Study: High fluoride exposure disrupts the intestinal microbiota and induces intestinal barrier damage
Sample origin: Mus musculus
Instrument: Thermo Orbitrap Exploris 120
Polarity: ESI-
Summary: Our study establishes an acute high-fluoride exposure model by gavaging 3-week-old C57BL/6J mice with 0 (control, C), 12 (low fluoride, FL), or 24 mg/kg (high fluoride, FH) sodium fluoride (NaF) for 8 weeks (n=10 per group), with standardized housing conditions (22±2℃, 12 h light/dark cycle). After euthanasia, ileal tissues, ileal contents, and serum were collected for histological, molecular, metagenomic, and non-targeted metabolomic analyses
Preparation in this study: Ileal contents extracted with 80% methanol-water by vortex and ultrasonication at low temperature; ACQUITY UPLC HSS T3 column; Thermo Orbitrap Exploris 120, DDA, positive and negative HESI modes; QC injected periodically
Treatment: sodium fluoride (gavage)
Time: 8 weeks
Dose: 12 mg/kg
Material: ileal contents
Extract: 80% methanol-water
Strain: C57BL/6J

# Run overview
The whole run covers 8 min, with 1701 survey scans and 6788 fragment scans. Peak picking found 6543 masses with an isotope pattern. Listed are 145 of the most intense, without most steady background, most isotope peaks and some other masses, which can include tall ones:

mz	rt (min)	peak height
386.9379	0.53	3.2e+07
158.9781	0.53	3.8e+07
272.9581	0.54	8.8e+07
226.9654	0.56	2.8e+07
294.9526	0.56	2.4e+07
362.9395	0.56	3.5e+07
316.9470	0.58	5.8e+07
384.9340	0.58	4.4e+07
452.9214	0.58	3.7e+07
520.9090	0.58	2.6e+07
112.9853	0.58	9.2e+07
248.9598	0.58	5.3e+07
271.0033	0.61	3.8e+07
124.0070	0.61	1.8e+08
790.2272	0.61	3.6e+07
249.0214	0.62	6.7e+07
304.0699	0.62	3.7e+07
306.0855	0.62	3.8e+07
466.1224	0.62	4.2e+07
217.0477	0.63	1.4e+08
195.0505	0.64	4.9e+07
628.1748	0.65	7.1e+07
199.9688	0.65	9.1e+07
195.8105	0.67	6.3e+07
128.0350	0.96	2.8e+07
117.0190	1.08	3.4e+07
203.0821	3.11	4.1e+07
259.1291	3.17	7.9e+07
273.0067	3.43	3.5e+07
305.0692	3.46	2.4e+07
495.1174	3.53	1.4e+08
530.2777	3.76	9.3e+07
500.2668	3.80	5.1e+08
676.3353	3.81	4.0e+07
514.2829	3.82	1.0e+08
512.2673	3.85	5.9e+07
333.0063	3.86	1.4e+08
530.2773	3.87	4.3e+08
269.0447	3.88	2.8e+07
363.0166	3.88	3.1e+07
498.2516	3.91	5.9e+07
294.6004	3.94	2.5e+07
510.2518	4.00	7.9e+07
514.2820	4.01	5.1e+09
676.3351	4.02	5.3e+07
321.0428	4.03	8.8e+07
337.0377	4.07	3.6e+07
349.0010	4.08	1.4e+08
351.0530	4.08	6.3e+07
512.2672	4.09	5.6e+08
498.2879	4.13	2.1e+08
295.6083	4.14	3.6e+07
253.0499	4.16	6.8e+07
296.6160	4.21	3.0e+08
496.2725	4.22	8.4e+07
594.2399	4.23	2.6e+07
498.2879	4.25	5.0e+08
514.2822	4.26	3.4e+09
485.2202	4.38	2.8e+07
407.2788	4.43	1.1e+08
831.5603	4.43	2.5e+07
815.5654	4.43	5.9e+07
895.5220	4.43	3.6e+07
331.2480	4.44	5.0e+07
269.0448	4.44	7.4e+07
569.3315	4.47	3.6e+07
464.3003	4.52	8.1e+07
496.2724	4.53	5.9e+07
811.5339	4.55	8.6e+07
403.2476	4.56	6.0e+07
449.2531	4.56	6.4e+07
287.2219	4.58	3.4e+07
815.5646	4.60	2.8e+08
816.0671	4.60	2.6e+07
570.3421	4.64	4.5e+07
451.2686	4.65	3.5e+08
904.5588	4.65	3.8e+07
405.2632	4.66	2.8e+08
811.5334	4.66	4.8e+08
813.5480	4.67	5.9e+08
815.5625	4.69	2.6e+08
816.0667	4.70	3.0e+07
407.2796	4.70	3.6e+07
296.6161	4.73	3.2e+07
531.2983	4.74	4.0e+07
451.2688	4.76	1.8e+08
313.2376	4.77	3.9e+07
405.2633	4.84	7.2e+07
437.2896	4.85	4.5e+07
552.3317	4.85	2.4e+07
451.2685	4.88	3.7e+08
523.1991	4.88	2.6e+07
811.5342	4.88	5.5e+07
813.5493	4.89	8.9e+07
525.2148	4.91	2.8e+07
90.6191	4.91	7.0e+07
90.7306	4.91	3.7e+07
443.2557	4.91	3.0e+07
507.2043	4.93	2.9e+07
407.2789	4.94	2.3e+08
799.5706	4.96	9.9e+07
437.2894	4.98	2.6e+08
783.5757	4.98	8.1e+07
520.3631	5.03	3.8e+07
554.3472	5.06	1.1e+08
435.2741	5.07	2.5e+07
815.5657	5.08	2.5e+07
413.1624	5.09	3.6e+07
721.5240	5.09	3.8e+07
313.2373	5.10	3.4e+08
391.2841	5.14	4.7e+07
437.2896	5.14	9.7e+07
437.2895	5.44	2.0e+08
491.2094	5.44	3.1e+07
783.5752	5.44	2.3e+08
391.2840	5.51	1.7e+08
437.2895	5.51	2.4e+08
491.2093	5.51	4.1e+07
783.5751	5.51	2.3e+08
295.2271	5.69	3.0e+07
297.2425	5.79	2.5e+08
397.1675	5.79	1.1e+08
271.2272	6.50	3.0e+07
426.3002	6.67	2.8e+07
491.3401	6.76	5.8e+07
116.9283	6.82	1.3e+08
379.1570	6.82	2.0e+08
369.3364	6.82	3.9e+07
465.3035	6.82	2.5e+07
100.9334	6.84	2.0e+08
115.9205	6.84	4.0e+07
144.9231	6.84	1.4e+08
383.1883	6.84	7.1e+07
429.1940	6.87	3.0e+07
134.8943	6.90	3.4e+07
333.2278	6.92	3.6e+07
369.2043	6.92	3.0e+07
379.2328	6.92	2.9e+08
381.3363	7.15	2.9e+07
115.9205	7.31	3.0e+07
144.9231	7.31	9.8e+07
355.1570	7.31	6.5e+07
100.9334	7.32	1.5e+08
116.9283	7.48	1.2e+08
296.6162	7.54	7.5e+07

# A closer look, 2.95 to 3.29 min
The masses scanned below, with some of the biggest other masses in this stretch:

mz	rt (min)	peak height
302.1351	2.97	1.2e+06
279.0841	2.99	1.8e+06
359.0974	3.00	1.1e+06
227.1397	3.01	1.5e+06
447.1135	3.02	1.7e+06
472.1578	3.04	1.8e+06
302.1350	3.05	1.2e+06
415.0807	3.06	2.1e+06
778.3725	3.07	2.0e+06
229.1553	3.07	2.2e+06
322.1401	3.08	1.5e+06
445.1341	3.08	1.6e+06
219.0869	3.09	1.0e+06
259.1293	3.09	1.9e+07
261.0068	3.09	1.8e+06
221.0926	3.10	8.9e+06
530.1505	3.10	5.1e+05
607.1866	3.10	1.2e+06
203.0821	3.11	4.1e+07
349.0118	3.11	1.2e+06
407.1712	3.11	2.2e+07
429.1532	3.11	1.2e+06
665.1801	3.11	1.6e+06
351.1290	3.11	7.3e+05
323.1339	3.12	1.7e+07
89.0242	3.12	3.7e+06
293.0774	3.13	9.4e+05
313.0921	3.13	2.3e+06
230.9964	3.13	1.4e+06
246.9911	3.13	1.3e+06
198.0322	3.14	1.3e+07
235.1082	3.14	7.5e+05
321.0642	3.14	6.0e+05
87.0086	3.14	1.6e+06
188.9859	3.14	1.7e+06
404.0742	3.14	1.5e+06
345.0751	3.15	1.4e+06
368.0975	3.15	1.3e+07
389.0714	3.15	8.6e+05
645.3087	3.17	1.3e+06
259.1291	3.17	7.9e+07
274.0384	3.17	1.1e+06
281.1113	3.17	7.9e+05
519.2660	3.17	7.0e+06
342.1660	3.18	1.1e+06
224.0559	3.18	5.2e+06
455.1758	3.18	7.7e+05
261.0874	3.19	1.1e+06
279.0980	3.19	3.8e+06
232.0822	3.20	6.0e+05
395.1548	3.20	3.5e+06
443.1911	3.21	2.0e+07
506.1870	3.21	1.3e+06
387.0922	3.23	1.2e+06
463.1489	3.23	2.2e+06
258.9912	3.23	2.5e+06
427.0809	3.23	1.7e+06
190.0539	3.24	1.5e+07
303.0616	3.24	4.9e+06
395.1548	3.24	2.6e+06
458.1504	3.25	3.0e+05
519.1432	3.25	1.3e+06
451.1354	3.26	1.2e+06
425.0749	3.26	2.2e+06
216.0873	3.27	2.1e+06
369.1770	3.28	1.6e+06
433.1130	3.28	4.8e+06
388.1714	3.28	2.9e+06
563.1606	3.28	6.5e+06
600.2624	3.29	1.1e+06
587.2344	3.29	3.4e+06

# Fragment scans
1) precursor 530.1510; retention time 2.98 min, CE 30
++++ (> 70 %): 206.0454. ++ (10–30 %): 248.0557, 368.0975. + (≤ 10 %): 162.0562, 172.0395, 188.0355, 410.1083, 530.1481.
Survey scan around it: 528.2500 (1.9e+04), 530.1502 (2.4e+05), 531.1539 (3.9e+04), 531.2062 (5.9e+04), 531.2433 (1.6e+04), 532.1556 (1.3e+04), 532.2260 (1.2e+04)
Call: Likely formula C22H29NO14 ([M-H]-, ion C22H28NO14-).
Peak assignments: 162.0562 = C9H8NO2- | 188.0355 = C10H6NO3- | 206.0454 = C10H8NO4- | 248.0557 = C12H10NO5- | 368.0975 = C16H18NO9- (C6H10O5 lost) | 410.1083 = C18H20NO10- (C4H8O4 lost) | 530.1481 = C22H28NO14- (precursor)

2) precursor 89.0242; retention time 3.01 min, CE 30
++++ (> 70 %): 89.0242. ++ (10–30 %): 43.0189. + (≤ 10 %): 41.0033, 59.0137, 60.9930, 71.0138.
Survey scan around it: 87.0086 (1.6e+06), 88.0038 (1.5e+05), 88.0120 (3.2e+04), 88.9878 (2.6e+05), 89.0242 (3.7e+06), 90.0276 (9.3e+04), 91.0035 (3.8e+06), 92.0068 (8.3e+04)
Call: Ion formula C3H5O3-; adduct and structure open. Possibly formed in the source.
Peak assignments: 41.0033 = C2HO- (CH4O2 lost) | 43.0189 = C2H3O- (CH2O2 lost) | 59.0137 = C2H3O2- (CH2O lost) | 60.9930 = CHO3- (C2H4 lost) | 71.0138 = C3H3O2- (H2O lost) | 89.0242 = C3H5O3- (precursor)

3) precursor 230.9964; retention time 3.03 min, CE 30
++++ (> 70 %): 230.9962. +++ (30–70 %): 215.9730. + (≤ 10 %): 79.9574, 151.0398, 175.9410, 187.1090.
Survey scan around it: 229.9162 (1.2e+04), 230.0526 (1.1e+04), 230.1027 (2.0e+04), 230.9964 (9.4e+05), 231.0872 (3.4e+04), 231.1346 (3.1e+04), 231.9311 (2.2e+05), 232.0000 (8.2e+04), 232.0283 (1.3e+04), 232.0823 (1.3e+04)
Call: Likely formula C8H8O6S ([M-H]-, ion C8H7O6S-).
Structure candidates for C8H8O6S [M-H]-, most likely first: 2-[4-(sulfooxy)phenyl]acetic acid, O=C(O)Cc1ccc(OS(=O)(=O)O)cc1 (17%) | none of these (83%)
Peak assignments: 151.0398 = C8H7O3- (SO3 lost) | 215.9730 = C7H4O6S-• | 230.9962 = C8H7O6S- (precursor)

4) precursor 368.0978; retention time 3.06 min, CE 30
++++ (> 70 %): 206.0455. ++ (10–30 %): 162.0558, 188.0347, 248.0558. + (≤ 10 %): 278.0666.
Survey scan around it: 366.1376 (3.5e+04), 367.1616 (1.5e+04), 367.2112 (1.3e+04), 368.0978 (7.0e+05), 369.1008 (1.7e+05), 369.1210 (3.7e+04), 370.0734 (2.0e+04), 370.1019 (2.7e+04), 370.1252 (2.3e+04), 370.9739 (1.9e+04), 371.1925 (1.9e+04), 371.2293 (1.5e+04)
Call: Likely formula C16H19NO9 ([M-H]-, ion C16H18NO9-).
Peak assignments: 162.0558 = C9H8NO2- | 188.0347 = C10H6NO3- (C6H12O6 lost) | 206.0455 = C10H8NO4- (C6H10O5 lost) | 248.0558 = C12H10NO5- (C4H8O4 lost)

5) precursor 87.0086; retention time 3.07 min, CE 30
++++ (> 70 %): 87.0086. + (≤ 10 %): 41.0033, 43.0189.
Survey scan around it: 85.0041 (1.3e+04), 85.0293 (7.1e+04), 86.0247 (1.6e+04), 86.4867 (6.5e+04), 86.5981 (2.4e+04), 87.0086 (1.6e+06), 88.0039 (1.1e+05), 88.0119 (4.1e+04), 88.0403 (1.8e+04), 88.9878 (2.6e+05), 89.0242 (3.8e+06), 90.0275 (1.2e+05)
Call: Ion formula C3H3O3-; adduct and structure open. Possibly formed in the source.
Peak assignments: 41.0033 = C2HO- (CH2O2 lost) | 43.0189 = C2H3O- (CO2 lost) | 87.0086 = C3H3O3- (precursor)

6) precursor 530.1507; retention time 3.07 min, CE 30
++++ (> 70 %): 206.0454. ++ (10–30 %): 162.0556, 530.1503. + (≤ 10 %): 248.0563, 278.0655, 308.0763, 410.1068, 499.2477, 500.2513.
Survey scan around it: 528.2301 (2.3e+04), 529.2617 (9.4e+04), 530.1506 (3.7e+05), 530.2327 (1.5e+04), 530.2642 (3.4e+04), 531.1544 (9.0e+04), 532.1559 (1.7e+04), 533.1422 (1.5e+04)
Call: Likely formula C22H29NO14 ([M-H]-, ion C22H28NO14-).
Peak assignments: 162.0556 = C9H8NO2- | 206.0454 = C10H8NO4- | 248.0563 = C12H10NO5- | 278.0655 = C13H12NO6- | 308.0763 = C14H14NO7- | 530.1503 = C22H28NO14- (precursor)

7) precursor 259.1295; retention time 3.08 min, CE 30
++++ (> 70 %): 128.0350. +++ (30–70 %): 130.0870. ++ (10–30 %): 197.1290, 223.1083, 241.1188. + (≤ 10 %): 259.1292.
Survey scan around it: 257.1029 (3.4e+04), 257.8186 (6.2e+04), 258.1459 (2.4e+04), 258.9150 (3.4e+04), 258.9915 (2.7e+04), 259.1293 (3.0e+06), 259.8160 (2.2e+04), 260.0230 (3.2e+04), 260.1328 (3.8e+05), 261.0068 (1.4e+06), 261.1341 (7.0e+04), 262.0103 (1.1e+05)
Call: Ion formula C11H19N2O5-; adduct and structure open. Class: Carboxylic acids and derivatives.
Peak assignments: 128.0350 = C5H6NO3- (C6H13NO2 lost) | 130.0870 = C6H12NO2- (C5H7NO3 lost) | 197.1290 = C10H17N2O2- (CH2O3 lost) | 223.1083 = C11H15N2O3- (2 H2O lost) | 241.1188 = C11H17N2O4- (H2O lost) | 259.1292 = C11H19N2O5- (precursor)

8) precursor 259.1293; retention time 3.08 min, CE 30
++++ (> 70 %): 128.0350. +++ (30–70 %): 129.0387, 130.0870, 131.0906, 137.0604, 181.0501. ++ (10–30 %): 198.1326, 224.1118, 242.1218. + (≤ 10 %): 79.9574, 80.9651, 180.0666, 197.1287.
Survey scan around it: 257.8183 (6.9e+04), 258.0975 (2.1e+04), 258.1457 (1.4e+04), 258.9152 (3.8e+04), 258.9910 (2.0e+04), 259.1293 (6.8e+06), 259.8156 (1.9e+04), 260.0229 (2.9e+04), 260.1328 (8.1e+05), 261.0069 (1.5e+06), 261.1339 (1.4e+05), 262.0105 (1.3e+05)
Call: Likely formula C11H20N2O5 ([M-H]-, ion C11H19N2O5-). Class: Carboxylic acids and derivatives.
Structure candidates for C11H20N2O5 [M-H]-, most likely first: gamma-Glu-Ile, CCC(C)C(NC(=O)CCC(N)C(=O)O)C(=O)O (10%) | gamma-Glutamylleucine, CC(C)CC(NC(=O)CCC(N)C(=O)O)C(=O)O (7%) | 2-[[(4S)-4-amino-4-carboxybutanoyl]amino]hexanoic acid, CCCCC(NC(=O)CCC(N)C(=O)O)C(=O)O (6%) | none of these (77%)
Peak assignments: 128.0350 = C5H6NO3- (C6H13NO2 lost) | 130.0870 = C6H12NO2- (C5H7NO3 lost) | 137.0604 = C8H9O2- (C3H10N2O3 lost) | 180.0666 = C9H10NO3- | 181.0501 = C9H9O4-

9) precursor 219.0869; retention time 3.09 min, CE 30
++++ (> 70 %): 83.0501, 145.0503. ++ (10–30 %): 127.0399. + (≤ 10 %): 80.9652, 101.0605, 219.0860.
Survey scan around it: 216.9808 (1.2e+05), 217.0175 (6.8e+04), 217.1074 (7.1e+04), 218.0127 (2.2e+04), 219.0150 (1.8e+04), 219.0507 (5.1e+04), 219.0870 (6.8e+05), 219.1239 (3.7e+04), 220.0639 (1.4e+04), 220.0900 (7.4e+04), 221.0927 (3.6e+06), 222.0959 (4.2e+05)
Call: Ion formula C9H15O6-; adduct and structure open. Class: Hydroxy acids and derivatives.
Peak assignments: 83.0501 = C5H7O- (C4H8O5 lost) | 101.0605 = C5H9O2- (C4H6O4 lost) | 127.0399 = C6H7O3- (C3H8O3 lost) | 145.0503 = C6H9O4- (C3H6O2 lost) | 219.0860 = C9H15O6- (precursor)

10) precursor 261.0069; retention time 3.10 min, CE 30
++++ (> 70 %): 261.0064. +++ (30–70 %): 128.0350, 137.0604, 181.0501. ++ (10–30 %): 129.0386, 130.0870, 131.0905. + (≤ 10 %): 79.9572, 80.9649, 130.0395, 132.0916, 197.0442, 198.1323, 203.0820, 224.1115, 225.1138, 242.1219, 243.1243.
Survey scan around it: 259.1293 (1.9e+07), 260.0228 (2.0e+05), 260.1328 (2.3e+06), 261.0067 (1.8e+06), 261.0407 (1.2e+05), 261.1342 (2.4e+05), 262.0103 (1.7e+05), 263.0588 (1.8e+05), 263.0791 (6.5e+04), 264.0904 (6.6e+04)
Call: Ion formula C9H9O7S-; adduct and structure open.
Peak assignments: 80.9649 = HO3S- (C9H8O4 lost) | 129.0386 = C6H9OS- (C3O6 lost) | 137.0604 = C8H9O2- (CO5S lost) | 181.0501 = C9H9O4- (SO3 lost) | 197.0442 = C9H9O5- (O2S lost) | 261.0064 = C9H9O7S- (precursor)

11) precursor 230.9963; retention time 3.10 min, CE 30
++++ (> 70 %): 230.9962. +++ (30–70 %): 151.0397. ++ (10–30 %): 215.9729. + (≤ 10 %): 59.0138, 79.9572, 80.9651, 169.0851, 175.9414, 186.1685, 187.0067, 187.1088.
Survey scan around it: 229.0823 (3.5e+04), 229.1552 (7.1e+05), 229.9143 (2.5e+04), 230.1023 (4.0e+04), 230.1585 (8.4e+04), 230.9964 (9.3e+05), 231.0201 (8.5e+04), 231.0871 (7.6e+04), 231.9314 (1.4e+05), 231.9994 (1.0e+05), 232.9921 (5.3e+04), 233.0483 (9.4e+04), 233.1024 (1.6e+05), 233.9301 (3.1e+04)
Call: Likely formula C8H8O6S ([M-H]-, ion C8H7O6S-).
Structure candidates for C8H8O6S [M-H]-, most likely first: 2-[4-(sulfooxy)phenyl]acetic acid, O=C(O)Cc1ccc(OS(=O)(=O)O)cc1 (18%) | none of these (82%)
Peak assignments: 80.9651 = HO3S- (C8H6O3 lost) | 151.0397 = C8H7O3- (SO3 lost) | 187.0067 = C7H7O4S- (CO2 lost) | 215.9729 = C7H4O6S-• | 230.9962 = C8H7O6S- (precursor)

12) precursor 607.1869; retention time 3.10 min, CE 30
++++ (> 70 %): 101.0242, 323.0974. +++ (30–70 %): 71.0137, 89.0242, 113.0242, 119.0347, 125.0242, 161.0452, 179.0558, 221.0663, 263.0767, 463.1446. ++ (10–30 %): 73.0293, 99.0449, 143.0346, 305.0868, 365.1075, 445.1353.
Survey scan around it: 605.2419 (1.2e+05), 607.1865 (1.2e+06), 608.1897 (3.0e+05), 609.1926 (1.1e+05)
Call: Likely formula C25H36O17 ([M-H]-, ion C25H35O17-).
Peak assignments: 71.0137 = C3H3O2- | 73.0293 = C3H5O2- | 89.0242 = C3H5O3- | 99.0449 = C5H7O2- | 101.0242 = C4H5O3- | 113.0242 = C5H5O3- | 119.0347 = C4H7O4- | 125.0242 = C6H5O3- | 143.0346 = C6H7O4- | 161.0452 = C6H9O5- | 179.0558 = C6H11O6- | 221.0663 = C8H13O7- | 263.0767 = C10H15O8- | 305.0868 = C12H17O9- | 323.0974 = C12H19O10- | 365.1075 = C14H21O11- | 445.1353 = C19H25O12- (C6H10O5 lost) | 463.1446 = C19H27O13- (C6H8O4 lost)

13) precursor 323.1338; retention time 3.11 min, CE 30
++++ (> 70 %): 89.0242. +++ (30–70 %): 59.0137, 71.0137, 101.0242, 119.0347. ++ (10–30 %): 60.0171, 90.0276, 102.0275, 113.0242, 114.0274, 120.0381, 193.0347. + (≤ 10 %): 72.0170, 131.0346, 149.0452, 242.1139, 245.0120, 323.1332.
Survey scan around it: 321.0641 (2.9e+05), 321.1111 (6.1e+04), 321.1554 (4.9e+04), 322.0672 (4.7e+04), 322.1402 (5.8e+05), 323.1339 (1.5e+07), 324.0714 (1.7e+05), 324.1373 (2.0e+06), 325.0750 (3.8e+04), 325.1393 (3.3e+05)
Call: Ion formula C13H23O9-; adduct and structure open.
Peak assignments: 59.0137 = C2H3O2- | 71.0137 = C3H3O2- | 89.0242 = C3H5O3- | 101.0242 = C4H5O3- | 113.0242 = C5H5O3- | 119.0347 = C4H7O4- | 131.0346 = C5H7O4- (C8H16O5 lost) | 149.0452 = C5H9O5- (C8H14O4 lost) | 193.0347 = C6H9O7- (C7H14O2 lost) | 323.1332 = C13H23O9- (precursor)

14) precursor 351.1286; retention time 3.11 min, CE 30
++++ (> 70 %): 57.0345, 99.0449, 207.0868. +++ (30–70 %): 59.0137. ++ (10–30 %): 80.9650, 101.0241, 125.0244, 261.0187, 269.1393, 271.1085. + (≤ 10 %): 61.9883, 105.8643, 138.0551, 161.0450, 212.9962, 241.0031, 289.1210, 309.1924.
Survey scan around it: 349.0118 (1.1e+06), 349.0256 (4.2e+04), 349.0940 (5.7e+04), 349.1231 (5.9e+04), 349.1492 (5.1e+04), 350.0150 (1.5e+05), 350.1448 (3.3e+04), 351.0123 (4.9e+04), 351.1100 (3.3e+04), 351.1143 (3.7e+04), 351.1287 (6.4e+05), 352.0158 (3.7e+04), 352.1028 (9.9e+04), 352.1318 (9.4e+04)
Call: Likely formula C14H24O10 ([M-H]-, ion C14H23O10-).
Structure candidates for C14H24O10 [M-H]-, most likely first: CCOC1OC(COC(=O)CC(C)(O)CC(=O)O)C(O)C(O)C1O (26%) | CCOC1OC(CO)C(OC(=O)CC(C)(O)CC(=O)O)C(O)C1O (5%) | none of these (69%)
Peak assignments: 57.0345 = C3H5O- | 59.0137 = C2H3O2- | 99.0449 = C5H7O2- | 101.0241 = C4H5O3- | 125.0244 = C6H5O3- | 161.0450 = C6H9O5- (C8H14O5 lost) | 207.0868 = C8H15O6- (C6H8O4 lost)

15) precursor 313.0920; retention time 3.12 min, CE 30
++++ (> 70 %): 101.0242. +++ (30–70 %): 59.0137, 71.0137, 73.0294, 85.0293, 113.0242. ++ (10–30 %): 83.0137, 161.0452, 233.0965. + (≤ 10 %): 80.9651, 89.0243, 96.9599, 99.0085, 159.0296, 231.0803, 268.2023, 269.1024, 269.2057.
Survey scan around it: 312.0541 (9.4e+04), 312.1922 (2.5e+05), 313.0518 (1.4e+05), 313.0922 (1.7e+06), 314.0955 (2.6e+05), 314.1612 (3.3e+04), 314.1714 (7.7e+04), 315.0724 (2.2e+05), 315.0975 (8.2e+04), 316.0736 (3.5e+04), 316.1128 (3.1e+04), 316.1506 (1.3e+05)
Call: Likely formula C14H18O8 ([M-H]-, ion C14H17O8-).
Structure candidates, most likely first: Mandelic acid O-Glucopyranoside, O=C(O)C(OC1OC(CO)C(O)C(O)C1O)c1ccccc1 as [M-H]- (48%) | O=C(O)Cc1ccc(OC2OC(CO)C(O)C(O)C2O)cc1 as [M-H]- (4%) | OCC1OC2OC(c3ccccc3)OC2C(O)C1O as [M+HCOO]- (3%) | none of these (45%)
Peak assignments: 59.0137 = C2H3O2- | 71.0137 = C3H3O2- | 73.0294 = C3H5O2- | 83.0137 = C4H3O2- | 85.0293 = C4H5O2- | 89.0243 = C3H5O3- | 99.0085 = C4H3O3- | 101.0242 = C4H5O3- | 113.0242 = C5H5O3- | 159.0296 = C6H7O5- (C8H10O3 lost) | 161.0452 = C6H9O5- (C8H8O3 lost) | 269.1024 = C13H17O6- (CO2 lost)

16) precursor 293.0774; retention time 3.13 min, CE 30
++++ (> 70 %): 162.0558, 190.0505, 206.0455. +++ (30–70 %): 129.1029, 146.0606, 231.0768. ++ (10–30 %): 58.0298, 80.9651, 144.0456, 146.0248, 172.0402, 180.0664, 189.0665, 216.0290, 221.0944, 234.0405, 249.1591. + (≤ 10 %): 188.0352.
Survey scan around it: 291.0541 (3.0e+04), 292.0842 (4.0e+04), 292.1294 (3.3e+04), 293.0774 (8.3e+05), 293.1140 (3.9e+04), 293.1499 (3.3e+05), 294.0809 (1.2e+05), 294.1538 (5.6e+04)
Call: Ion formula C13H13N2O6-; adduct and structure open.
Peak assignments: 58.0298 = C2H4NO- | 144.0456 = C9H6NO- (C4H7NO5 lost) | 146.0606 = C9H8NO- (C4H5NO5 lost) | 162.0558 = C9H8NO2- (C4H5NO4 lost) | 172.0402 = C10H6NO2- (C3H7NO4 lost) | 180.0664 = C9H10NO3- (C4H3NO3 lost) | 188.0352 = C10H6NO3- (C3H7NO3 lost) | 189.0665 = C10H9N2O2- (C3H4O4 lost) | 190.0505 = C10H8NO3- (C3H5NO3 lost) | 206.0455 = C10H8NO4- (C3H5NO2 lost) | 216.0290 = C11H6NO4- (C2H7NO2 lost) | 231.0768 = C12H11N2O3- (CH2O3 lost) | 234.0405 = C11H8NO5- (C2H5NO lost)

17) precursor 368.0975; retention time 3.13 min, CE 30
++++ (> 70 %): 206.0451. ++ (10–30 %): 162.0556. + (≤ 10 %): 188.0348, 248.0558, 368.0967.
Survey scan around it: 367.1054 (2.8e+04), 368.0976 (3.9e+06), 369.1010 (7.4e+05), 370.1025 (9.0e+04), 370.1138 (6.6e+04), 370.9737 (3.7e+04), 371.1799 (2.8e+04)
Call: Likely formula C16H19NO9 ([M-H]-, ion C16H18NO9-).
Peak assignments: 162.0556 = C9H8NO2- | 206.0451 = C10H8NO4- (C6H10O5 lost) | 248.0558 = C12H10NO5- (C4H8O4 lost) | 368.0967 = C16H18NO9- (precursor)

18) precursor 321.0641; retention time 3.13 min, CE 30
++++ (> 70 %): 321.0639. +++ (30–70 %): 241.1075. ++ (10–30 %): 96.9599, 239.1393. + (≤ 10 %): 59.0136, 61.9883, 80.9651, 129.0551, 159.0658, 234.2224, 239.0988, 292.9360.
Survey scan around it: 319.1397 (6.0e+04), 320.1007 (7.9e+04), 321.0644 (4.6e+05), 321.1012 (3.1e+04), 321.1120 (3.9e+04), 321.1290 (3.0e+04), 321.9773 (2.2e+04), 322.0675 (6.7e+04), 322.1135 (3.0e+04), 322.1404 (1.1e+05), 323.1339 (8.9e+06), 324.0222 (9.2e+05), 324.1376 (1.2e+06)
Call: Ion formula C12H17O8S-; adduct and structure open.
Peak assignments: 59.0136 = C2H3O2- | 80.9651 = HO3S- | 96.9599 = HO4S- | 129.0551 = C6H9O3- (C6H8O5S lost) | 159.0658 = C7H11O4- (C5H6O4S lost) | 241.1075 = C12H17O5- (SO3 lost) | 321.0639 = C12H17O8S- (precursor)

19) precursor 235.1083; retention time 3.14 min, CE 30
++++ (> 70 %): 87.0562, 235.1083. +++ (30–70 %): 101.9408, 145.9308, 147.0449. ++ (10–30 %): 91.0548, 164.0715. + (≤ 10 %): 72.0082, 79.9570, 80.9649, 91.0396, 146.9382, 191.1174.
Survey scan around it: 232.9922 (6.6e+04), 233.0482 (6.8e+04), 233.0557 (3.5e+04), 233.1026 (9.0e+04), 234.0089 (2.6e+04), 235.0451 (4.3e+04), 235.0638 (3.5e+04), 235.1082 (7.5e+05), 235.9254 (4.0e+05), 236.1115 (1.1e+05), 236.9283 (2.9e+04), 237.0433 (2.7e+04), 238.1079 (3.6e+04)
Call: Ion formula C12H15N2O3-; adduct and structure open. Class: Carboxylic acids and derivatives.
Peak assignments: 87.0562 = C3H7N2O- (C9H8O2 lost) | 91.0396 = C3H7O3- (C9H8N2 lost) | 91.0548 = C7H7- (C5H8N2O3 lost) | 147.0449 = C9H7O2- (C3H8N2O lost) | 164.0715 = C9H10NO2- (C3H5NO lost) | 235.1083 = C12H15N2O3- (precursor)

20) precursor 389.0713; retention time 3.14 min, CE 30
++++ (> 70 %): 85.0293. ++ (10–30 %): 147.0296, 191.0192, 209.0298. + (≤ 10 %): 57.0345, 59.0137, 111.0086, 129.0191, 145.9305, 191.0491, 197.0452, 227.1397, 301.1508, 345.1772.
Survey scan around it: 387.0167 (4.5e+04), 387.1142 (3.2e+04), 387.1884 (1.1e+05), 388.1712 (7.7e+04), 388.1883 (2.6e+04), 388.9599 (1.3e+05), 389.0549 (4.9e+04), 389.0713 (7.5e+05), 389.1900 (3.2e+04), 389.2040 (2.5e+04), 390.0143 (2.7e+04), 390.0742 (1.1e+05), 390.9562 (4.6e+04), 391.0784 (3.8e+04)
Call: Likely formula C15H18O12 ([M-H]-, ion C15H17O12-). Class: Organooxygen compounds.
Structure candidates for C15H18O12 [M-H]-, most likely first: COc1cc(C(=O)OC(C(=O)O)C(O)C(O)C(O)C(=O)O)cc(OC)c1O (in silico) (21%) | none of these (79%)
Peak assignments: 57.0345 = C3H5O- | 59.0137 = C2H3O2- | 85.0293 = C4H5O2- | 111.0086 = C5H3O3- | 129.0191 = C5H5O4- | 147.0296 = C5H7O5- | 191.0192 = C6H7O7- (C9H10O5 lost) | 197.0452 = C9H9O5- (C6H8O7 lost) | 209.0298 = C6H9O8- (C9H8O4 lost)

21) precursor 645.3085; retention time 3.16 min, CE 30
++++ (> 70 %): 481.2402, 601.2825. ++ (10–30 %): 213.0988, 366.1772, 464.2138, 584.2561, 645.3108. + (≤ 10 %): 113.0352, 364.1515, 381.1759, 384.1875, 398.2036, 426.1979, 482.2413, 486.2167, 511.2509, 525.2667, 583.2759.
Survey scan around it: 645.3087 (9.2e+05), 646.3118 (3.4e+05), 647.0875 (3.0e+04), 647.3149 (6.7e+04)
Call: Ion C34H39F2N8O3-; neutral C34H40F2N8O3, RDBE 18; structure open.
Peak assignments: 113.0352 = C4H5N2O2- | 213.0988 = C8H13N4O3- | 366.1772 = C22H22F2N3- | 381.1759 = C26H22FN2- | 584.2561 = C32H32F2N7O2- (C2H7NO lost) | 601.2825 = C32H35F2N8O2- (C2H4O lost) | 645.3108 = C34H39F2N8O3- (precursor)

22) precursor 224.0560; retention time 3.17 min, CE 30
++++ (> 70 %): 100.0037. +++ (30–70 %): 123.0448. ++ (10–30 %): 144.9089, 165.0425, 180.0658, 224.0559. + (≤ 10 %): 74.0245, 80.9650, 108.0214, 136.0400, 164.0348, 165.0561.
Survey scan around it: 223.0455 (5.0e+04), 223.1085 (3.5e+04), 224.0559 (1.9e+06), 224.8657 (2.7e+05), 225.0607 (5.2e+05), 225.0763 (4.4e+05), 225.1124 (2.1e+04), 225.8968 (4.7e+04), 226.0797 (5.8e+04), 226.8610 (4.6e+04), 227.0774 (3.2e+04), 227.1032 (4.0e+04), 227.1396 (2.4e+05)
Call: Ion formula C10H10NO5-; adduct and structure open. Class: Carboxylic acids and derivatives.
Peak assignments: 74.0245 = C2H4NO2- (C8H6O3 lost) | 100.0037 = C3H2NO3- (C7H8O2 lost) | 123.0448 = C7H7O2- (C3H3NO3 lost) | 164.0348 = C8H6NO3- (C2H4O2 lost) | 165.0425 = C8H7NO3-• | 165.0561 = C9H9O3- (CHNO2 lost) | 180.0658 = C9H10NO3- (CO2 lost) | 224.0559 = C10H10NO5- (precursor)

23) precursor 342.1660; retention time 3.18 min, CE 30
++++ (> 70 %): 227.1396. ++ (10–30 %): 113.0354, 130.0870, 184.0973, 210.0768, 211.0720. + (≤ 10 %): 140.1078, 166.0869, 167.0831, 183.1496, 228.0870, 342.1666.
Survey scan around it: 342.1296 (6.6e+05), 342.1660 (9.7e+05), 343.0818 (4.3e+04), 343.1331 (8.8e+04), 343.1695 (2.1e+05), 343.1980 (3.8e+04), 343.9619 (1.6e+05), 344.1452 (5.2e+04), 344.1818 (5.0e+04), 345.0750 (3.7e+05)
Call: Likely formula C15H25N3O6 ([M-H]-, ion C15H24N3O6-).
Structure candidates for C15H25N3O6 [M-H]-, most likely first: Asp-Pro-Ile, CCC(C)C(NC(=O)C1CCCN1C(=O)C(N)CC(=O)O)C(=O)O (8%) | Asp-Pro-Leu, CC(C)CC(NC(=O)C1CCCN1C(=O)C(N)CC(=O)O)C(=O)O (7%) | none of these (85%)
Peak assignments: 113.0354 = C4H5N2O2- | 130.0870 = C6H12NO2- | 140.1078 = C8H14NO- | 166.0869 = C9H12NO2- (C6H12N2O4 lost) | 184.0973 = C9H14NO3- (C6H10N2O3 lost) | 210.0768 = C10H12NO4- (C5H12N2O2 lost) | 211.0720 = C9H11N2O4- (C6H13NO2 lost) | 227.1396 = C11H19N2O3- (C4H5NO3 lost) | 228.0870 = C10H14NO5- (C5H10N2O lost) | 342.1666 = C15H24N3O6- (precursor)

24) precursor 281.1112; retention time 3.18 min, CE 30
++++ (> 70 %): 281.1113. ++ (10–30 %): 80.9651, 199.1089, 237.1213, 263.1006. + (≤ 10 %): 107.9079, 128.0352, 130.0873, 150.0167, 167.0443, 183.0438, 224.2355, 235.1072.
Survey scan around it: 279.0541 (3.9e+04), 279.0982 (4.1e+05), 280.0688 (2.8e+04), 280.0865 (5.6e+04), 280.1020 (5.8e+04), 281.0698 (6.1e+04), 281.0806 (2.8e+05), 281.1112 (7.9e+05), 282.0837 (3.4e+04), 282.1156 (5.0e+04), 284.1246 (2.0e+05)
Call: Ion formula C11H18N2NaO5-; adduct and structure open. This ion alone may not settle the call.
Peak assignments: 128.0352 = C5H6NO3- (C6H12NNaO2 lost) | 130.0873 = C6H12NO2- (C5H6NNaO3 lost) | 150.0167 = C5H5NNaO3- (C6H13NO2 lost) | 167.0443 = C5H8N2NaO3- (C6H10O2 lost) | 199.1089 = C9H15N2O3- (C2H3NaO2 lost) | 237.1213 = C10H18N2NaO3- (CO2 lost) | 263.1006 = C11H16N2NaO4- (H2O lost) | 281.1113 = C11H18N2NaO5- (precursor)

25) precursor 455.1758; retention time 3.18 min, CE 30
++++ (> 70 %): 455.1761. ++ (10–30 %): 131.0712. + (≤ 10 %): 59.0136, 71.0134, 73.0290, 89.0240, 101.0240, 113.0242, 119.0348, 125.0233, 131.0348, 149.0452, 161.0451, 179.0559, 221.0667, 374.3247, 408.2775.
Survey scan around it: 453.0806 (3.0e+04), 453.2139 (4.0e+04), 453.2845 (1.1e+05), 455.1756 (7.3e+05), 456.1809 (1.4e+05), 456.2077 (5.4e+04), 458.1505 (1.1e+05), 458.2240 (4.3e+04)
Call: Likely formula C18H32O13 ([M-H]-, ion C18H31O13-). Class: Fatty Acyls.
Peak assignments: 59.0136 = C2H3O2- | 71.0134 = C3H3O2- | 73.0290 = C3H5O2- | 89.0240 = C3H5O3- | 101.0240 = C4H5O3- | 113.0242 = C5H5O3- | 119.0348 = C4H7O4- | 125.0233 = C6H5O3- | 131.0348 = C5H7O4- | 131.0712 = C6H11O3- | 149.0452 = C5H9O5- | 161.0451 = C6H9O5- | 179.0559 = C6H11O6- | 221.0667 = C8H13O7- | 455.1761 = C18H31O13- (precursor)

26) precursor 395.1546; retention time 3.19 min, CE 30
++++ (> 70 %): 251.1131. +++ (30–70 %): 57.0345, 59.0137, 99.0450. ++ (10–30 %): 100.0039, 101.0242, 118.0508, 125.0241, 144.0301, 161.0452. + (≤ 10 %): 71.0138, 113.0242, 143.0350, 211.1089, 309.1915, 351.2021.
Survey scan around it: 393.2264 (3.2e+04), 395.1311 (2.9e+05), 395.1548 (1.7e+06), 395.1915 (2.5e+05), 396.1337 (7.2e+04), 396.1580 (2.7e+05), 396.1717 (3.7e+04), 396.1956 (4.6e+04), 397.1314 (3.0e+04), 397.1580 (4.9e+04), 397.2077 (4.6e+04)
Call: Ion formula C16H27O11-; adduct and structure open.
Peak assignments: 57.0345 = C3H5O- | 59.0137 = C2H3O2- | 99.0450 = C5H7O2- | 101.0242 = C4H5O3- | 125.0241 = C6H5O3- | 161.0452 = C6H9O5- | 251.1131 = C10H19O7- (C6H8O4 lost)

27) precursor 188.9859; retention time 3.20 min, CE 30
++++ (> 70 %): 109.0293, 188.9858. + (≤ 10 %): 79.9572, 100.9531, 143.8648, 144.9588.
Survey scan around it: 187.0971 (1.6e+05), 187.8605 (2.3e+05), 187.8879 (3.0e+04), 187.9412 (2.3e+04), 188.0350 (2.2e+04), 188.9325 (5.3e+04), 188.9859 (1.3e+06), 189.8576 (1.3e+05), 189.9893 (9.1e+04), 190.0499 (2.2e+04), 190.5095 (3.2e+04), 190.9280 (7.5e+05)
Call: Likely formula C6H6O5S ([M-H]-, ion C6H5O5S-).
Structure candidates for C6H6O5S [M-H]-, most likely first: Pyrocatechol sulfate, O=S(=O)(O)Oc1ccccc1O (20%) | Quinol sulfate, O=S(=O)(O)Oc1ccc(O)cc1 (3%) | none of these (77%)
Peak assignments: 109.0293 = C6H5O2- (SO3 lost) | 188.9858 = C6H5O5S- (precursor)

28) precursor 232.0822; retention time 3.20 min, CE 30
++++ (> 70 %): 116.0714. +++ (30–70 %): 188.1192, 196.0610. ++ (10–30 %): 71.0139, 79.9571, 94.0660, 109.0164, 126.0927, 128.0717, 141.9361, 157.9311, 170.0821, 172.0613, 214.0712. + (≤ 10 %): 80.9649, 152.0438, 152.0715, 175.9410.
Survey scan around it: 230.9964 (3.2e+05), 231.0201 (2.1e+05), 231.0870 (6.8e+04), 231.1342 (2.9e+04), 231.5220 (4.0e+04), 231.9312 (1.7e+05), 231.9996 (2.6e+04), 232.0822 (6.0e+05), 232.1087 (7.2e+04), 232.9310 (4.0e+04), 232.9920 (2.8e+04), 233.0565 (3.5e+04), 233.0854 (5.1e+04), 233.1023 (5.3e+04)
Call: Ion formula C9H14NO6-; adduct and structure open. Class: Carboxylic acids and derivatives.
Peak assignments: 71.0139 = C3H3O2- (C6H11NO4 lost) | 94.0660 = C6H8N- (C3H6O6 lost) | 109.0164 = C5H3NO2-• | 116.0714 = C5H10NO2- (C4H4O4 lost) | 126.0927 = C7H12NO- (C2H2O5 lost) | 128.0717 = C6H10NO2- (C3H4O4 lost) | 152.0715 = C8H10NO2- (CH4O4 lost) | 170.0821 = C8H12NO3- (CH2O3 lost) | 172.0613 = C7H10NO4- (C2H4O2 lost) | 196.0610 = C9H10NO4- (2 H2O lost) | 214.0712 = C9H12NO5- (H2O lost)

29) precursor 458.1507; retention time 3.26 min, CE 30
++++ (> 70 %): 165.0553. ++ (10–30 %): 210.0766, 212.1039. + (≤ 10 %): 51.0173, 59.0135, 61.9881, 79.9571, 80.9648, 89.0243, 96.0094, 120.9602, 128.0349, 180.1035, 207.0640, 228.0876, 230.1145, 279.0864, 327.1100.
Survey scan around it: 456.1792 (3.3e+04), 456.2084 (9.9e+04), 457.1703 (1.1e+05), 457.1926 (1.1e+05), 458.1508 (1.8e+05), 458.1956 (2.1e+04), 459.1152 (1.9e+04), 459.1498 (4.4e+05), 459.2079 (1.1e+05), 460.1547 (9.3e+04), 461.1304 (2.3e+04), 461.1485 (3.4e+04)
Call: Not annotated.

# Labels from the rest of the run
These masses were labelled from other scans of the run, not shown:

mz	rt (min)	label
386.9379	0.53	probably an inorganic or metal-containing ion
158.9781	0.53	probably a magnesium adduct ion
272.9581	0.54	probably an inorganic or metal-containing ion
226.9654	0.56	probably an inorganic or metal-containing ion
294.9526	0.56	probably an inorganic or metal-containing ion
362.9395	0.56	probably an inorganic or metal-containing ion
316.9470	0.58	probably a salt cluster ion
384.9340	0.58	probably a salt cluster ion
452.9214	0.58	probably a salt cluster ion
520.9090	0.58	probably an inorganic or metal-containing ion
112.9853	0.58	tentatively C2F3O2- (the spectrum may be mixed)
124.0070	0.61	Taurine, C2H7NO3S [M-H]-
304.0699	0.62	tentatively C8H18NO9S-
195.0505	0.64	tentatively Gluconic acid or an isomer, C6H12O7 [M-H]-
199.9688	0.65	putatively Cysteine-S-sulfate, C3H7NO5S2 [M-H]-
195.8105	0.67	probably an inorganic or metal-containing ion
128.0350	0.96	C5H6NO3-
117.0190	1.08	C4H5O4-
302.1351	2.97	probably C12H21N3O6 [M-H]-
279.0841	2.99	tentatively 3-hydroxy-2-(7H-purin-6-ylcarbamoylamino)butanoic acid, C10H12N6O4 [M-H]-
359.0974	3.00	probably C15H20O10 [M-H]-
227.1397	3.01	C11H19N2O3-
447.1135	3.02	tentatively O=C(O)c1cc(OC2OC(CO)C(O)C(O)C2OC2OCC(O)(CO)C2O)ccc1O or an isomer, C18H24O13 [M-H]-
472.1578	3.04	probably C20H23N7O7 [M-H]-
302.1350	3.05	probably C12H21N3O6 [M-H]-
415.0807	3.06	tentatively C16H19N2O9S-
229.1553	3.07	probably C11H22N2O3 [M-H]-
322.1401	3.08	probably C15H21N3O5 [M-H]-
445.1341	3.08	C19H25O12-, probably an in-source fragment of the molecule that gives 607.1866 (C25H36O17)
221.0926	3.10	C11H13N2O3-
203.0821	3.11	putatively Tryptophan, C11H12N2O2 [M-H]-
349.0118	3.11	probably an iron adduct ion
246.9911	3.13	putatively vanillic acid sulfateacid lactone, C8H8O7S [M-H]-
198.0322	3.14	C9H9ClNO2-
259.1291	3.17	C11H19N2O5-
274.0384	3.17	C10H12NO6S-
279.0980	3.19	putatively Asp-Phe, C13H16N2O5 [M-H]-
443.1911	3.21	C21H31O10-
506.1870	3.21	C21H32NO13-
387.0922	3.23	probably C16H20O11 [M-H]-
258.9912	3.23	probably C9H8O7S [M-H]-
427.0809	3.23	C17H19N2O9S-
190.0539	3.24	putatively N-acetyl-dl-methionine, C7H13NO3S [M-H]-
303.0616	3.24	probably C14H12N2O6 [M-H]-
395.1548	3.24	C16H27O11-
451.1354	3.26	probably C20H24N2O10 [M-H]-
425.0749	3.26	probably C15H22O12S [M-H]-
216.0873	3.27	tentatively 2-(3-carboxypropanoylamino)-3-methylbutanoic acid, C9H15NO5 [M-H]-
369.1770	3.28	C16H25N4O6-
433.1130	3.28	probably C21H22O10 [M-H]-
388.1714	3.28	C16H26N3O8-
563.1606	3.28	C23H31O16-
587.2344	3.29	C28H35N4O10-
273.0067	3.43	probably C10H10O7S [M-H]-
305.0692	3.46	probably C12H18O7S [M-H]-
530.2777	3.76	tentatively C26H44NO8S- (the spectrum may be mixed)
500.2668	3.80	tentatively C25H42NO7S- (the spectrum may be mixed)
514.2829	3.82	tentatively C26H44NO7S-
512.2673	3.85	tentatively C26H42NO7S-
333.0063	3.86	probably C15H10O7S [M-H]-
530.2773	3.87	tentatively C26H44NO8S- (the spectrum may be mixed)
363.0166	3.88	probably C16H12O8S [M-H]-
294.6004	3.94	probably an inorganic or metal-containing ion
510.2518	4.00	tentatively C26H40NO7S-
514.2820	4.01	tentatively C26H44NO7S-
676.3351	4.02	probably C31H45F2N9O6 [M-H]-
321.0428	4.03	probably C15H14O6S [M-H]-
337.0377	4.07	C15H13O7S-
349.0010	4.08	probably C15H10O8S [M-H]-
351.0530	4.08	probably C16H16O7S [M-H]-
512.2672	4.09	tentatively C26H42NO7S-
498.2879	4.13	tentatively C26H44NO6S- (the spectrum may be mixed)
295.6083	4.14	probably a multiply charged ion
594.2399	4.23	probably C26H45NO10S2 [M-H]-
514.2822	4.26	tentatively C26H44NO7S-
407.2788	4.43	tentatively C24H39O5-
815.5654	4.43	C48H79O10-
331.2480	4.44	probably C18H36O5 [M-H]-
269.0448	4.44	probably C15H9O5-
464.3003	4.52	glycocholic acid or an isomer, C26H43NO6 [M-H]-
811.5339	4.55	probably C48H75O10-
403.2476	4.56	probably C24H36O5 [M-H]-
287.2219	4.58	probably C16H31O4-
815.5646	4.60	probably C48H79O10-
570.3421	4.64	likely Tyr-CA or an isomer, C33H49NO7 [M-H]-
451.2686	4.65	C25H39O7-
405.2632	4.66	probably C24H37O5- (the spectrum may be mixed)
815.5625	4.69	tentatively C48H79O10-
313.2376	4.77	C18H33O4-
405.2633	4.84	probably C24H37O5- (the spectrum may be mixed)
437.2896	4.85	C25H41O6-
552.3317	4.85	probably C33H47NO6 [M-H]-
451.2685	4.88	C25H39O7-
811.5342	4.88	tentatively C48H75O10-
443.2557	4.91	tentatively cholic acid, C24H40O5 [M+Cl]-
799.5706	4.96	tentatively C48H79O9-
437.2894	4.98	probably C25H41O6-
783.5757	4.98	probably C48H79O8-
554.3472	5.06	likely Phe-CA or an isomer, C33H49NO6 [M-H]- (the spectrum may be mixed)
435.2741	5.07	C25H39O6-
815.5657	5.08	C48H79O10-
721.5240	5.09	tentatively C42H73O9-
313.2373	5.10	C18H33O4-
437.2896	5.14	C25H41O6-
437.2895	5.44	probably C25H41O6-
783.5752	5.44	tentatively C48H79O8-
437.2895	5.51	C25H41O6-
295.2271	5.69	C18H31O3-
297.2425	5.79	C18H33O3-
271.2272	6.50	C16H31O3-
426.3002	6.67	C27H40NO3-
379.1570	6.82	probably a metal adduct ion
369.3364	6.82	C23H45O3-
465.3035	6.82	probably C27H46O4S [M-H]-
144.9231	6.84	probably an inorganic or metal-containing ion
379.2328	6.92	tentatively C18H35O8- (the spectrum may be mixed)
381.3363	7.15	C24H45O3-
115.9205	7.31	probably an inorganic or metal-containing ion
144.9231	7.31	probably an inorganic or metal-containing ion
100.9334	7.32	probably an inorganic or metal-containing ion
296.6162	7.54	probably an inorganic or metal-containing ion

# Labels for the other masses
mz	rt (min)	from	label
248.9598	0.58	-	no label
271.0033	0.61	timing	probably [2M+Na-2H]- of the molecule that gives 124.0070 (Taurine)
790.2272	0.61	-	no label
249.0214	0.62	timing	probably [2M-H]- of the molecule that gives 124.0070 (Taurine)
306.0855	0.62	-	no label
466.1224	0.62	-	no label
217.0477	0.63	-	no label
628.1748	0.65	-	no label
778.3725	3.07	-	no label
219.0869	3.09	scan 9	C9H15O6-
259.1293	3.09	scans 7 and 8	probably C11H20N2O5 [M-H]-
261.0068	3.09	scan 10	C9H9O7S-
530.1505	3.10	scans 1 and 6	probably C22H29NO14 [M-H]-
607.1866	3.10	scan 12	probably C25H36O17 [M-H]-
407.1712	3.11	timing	probably [2M-H]- of the molecule that gives 203.0821 (putatively Tryptophan)
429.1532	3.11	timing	probably [2M+Na-2H]- of the molecule that gives 203.0821 (putatively Tryptophan)
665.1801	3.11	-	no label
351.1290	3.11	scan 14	probably C14H24O10 [M-H]-
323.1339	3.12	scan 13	C13H23O9-
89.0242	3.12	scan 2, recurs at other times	C3H5O3- (perhaps background, or a peak's tail)
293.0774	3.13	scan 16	C13H13N2O6-
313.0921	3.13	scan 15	probably C14H18O8 [M-H]-
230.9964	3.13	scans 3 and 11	probably C8H8O6S [M-H]-
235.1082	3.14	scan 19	C12H15N2O3-
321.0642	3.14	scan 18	C12H17O8S-
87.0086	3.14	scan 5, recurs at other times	C3H3O3- (perhaps background, or a peak's tail)
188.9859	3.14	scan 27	probably C6H6O5S [M-H]-
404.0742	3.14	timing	probably [M+Cl]- of the molecule that gives 368.0975 (C16H19NO9)
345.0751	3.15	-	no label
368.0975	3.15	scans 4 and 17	probably C16H19NO9 [M-H]-
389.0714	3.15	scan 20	probably C15H18O12 [M-H]-
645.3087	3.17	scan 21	C34H39F2N8O3-
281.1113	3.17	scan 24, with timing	probably [M+Na-2H]- of the molecule that gives 259.1291 (C11H20N2O5)
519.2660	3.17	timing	probably [2M-H]- of the molecule that gives 259.1291 (C11H20N2O5)
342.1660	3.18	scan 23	probably C15H25N3O6 [M-H]-
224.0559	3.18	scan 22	C10H10NO5-
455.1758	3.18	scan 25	probably C18H32O13 [M-H]-
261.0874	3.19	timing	probably [M-H-H2O]- of the molecule that gives 279.0980 (putatively Asp-Phe)
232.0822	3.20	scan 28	C9H14NO6-
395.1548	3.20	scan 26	C16H27O11-
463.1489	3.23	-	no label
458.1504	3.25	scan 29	no label
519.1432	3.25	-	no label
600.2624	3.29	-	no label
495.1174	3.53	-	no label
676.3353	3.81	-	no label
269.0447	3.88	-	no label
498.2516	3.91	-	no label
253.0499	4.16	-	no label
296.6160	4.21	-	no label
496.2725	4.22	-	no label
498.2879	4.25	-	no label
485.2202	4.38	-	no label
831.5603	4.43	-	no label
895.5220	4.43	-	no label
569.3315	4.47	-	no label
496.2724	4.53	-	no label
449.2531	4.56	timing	probably [M+HCOO]- of the molecule that gives 403.2476 (C24H36O5)
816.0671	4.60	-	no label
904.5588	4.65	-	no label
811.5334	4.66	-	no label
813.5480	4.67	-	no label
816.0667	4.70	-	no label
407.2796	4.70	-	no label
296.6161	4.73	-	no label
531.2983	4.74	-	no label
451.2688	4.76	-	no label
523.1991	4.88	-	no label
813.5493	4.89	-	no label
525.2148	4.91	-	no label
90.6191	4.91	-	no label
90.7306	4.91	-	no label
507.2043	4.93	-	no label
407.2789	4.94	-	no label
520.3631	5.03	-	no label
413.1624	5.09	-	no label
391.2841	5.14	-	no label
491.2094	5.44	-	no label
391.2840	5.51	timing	probably [M-H]- of the molecule that gives 437.2895 (C24H40O4)
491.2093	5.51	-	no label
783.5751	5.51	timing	probably [2M-H]- of the molecule that gives 437.2895 (C24H40O4)
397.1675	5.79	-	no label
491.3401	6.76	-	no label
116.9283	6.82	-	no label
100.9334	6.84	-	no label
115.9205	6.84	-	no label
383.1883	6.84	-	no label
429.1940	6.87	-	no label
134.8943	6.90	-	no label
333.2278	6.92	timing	probably [M-H]- of the molecule that gives 379.2328 (tentatively C17H34O6)
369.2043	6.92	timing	probably [M+Cl]- of the molecule that gives 379.2328 (tentatively C17H34O6)
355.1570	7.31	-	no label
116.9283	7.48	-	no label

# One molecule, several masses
- At 0.61 min, 3 masses probably come from one molecule, Taurine (C2H7NO3S): 124.0070 [M-H]-, 249.0214 [2M-H]- and 271.0033 [2M+Na-2H]-.
- At 3.10 min, 2 masses probably come from one molecule, C25H36O17: 607.1866 [M-H]- and 445.1341 fragment.
- At 3.11 min, 3 masses probably come from one molecule, putatively Tryptophan (C11H12N2O2): 203.0821 [M-H]-, 407.1712 [2M-H]- and 429.1532 [2M+Na-2H]-.
- At 3.15 min, 2 masses probably come from one molecule, C16H19NO9: 368.0975 [M-H]- and 404.0742 [M+Cl]-.
- At 3.17 min, 3 masses probably come from one molecule, C11H20N2O5: 259.1291 [M-H]-, 281.1113 [M+Na-2H]- and 519.2660 [2M-H]-.
- At 3.19 min, 2 masses probably come from one molecule, putatively Asp-Phe (C13H16N2O5): 279.0980 [M-H]- and 261.0874 [M-H-H2O]-.
- At 4.56 min, 2 masses probably come from one molecule, C24H36O5: 403.2476 [M-H]- and 449.2531 [M+HCOO]-.
- At 5.51 min, 3 masses probably come from one molecule, C24H40O4: 437.2895 [M+HCOO]-, 391.2840 [M-H]- and 783.5751 [2M-H]-.
- At 6.92 min, 3 masses probably come from one molecule, C17H34O6: 379.2328 [M+HCOO]-, 333.2278 [M-H]- and 369.2043 [M+Cl]-.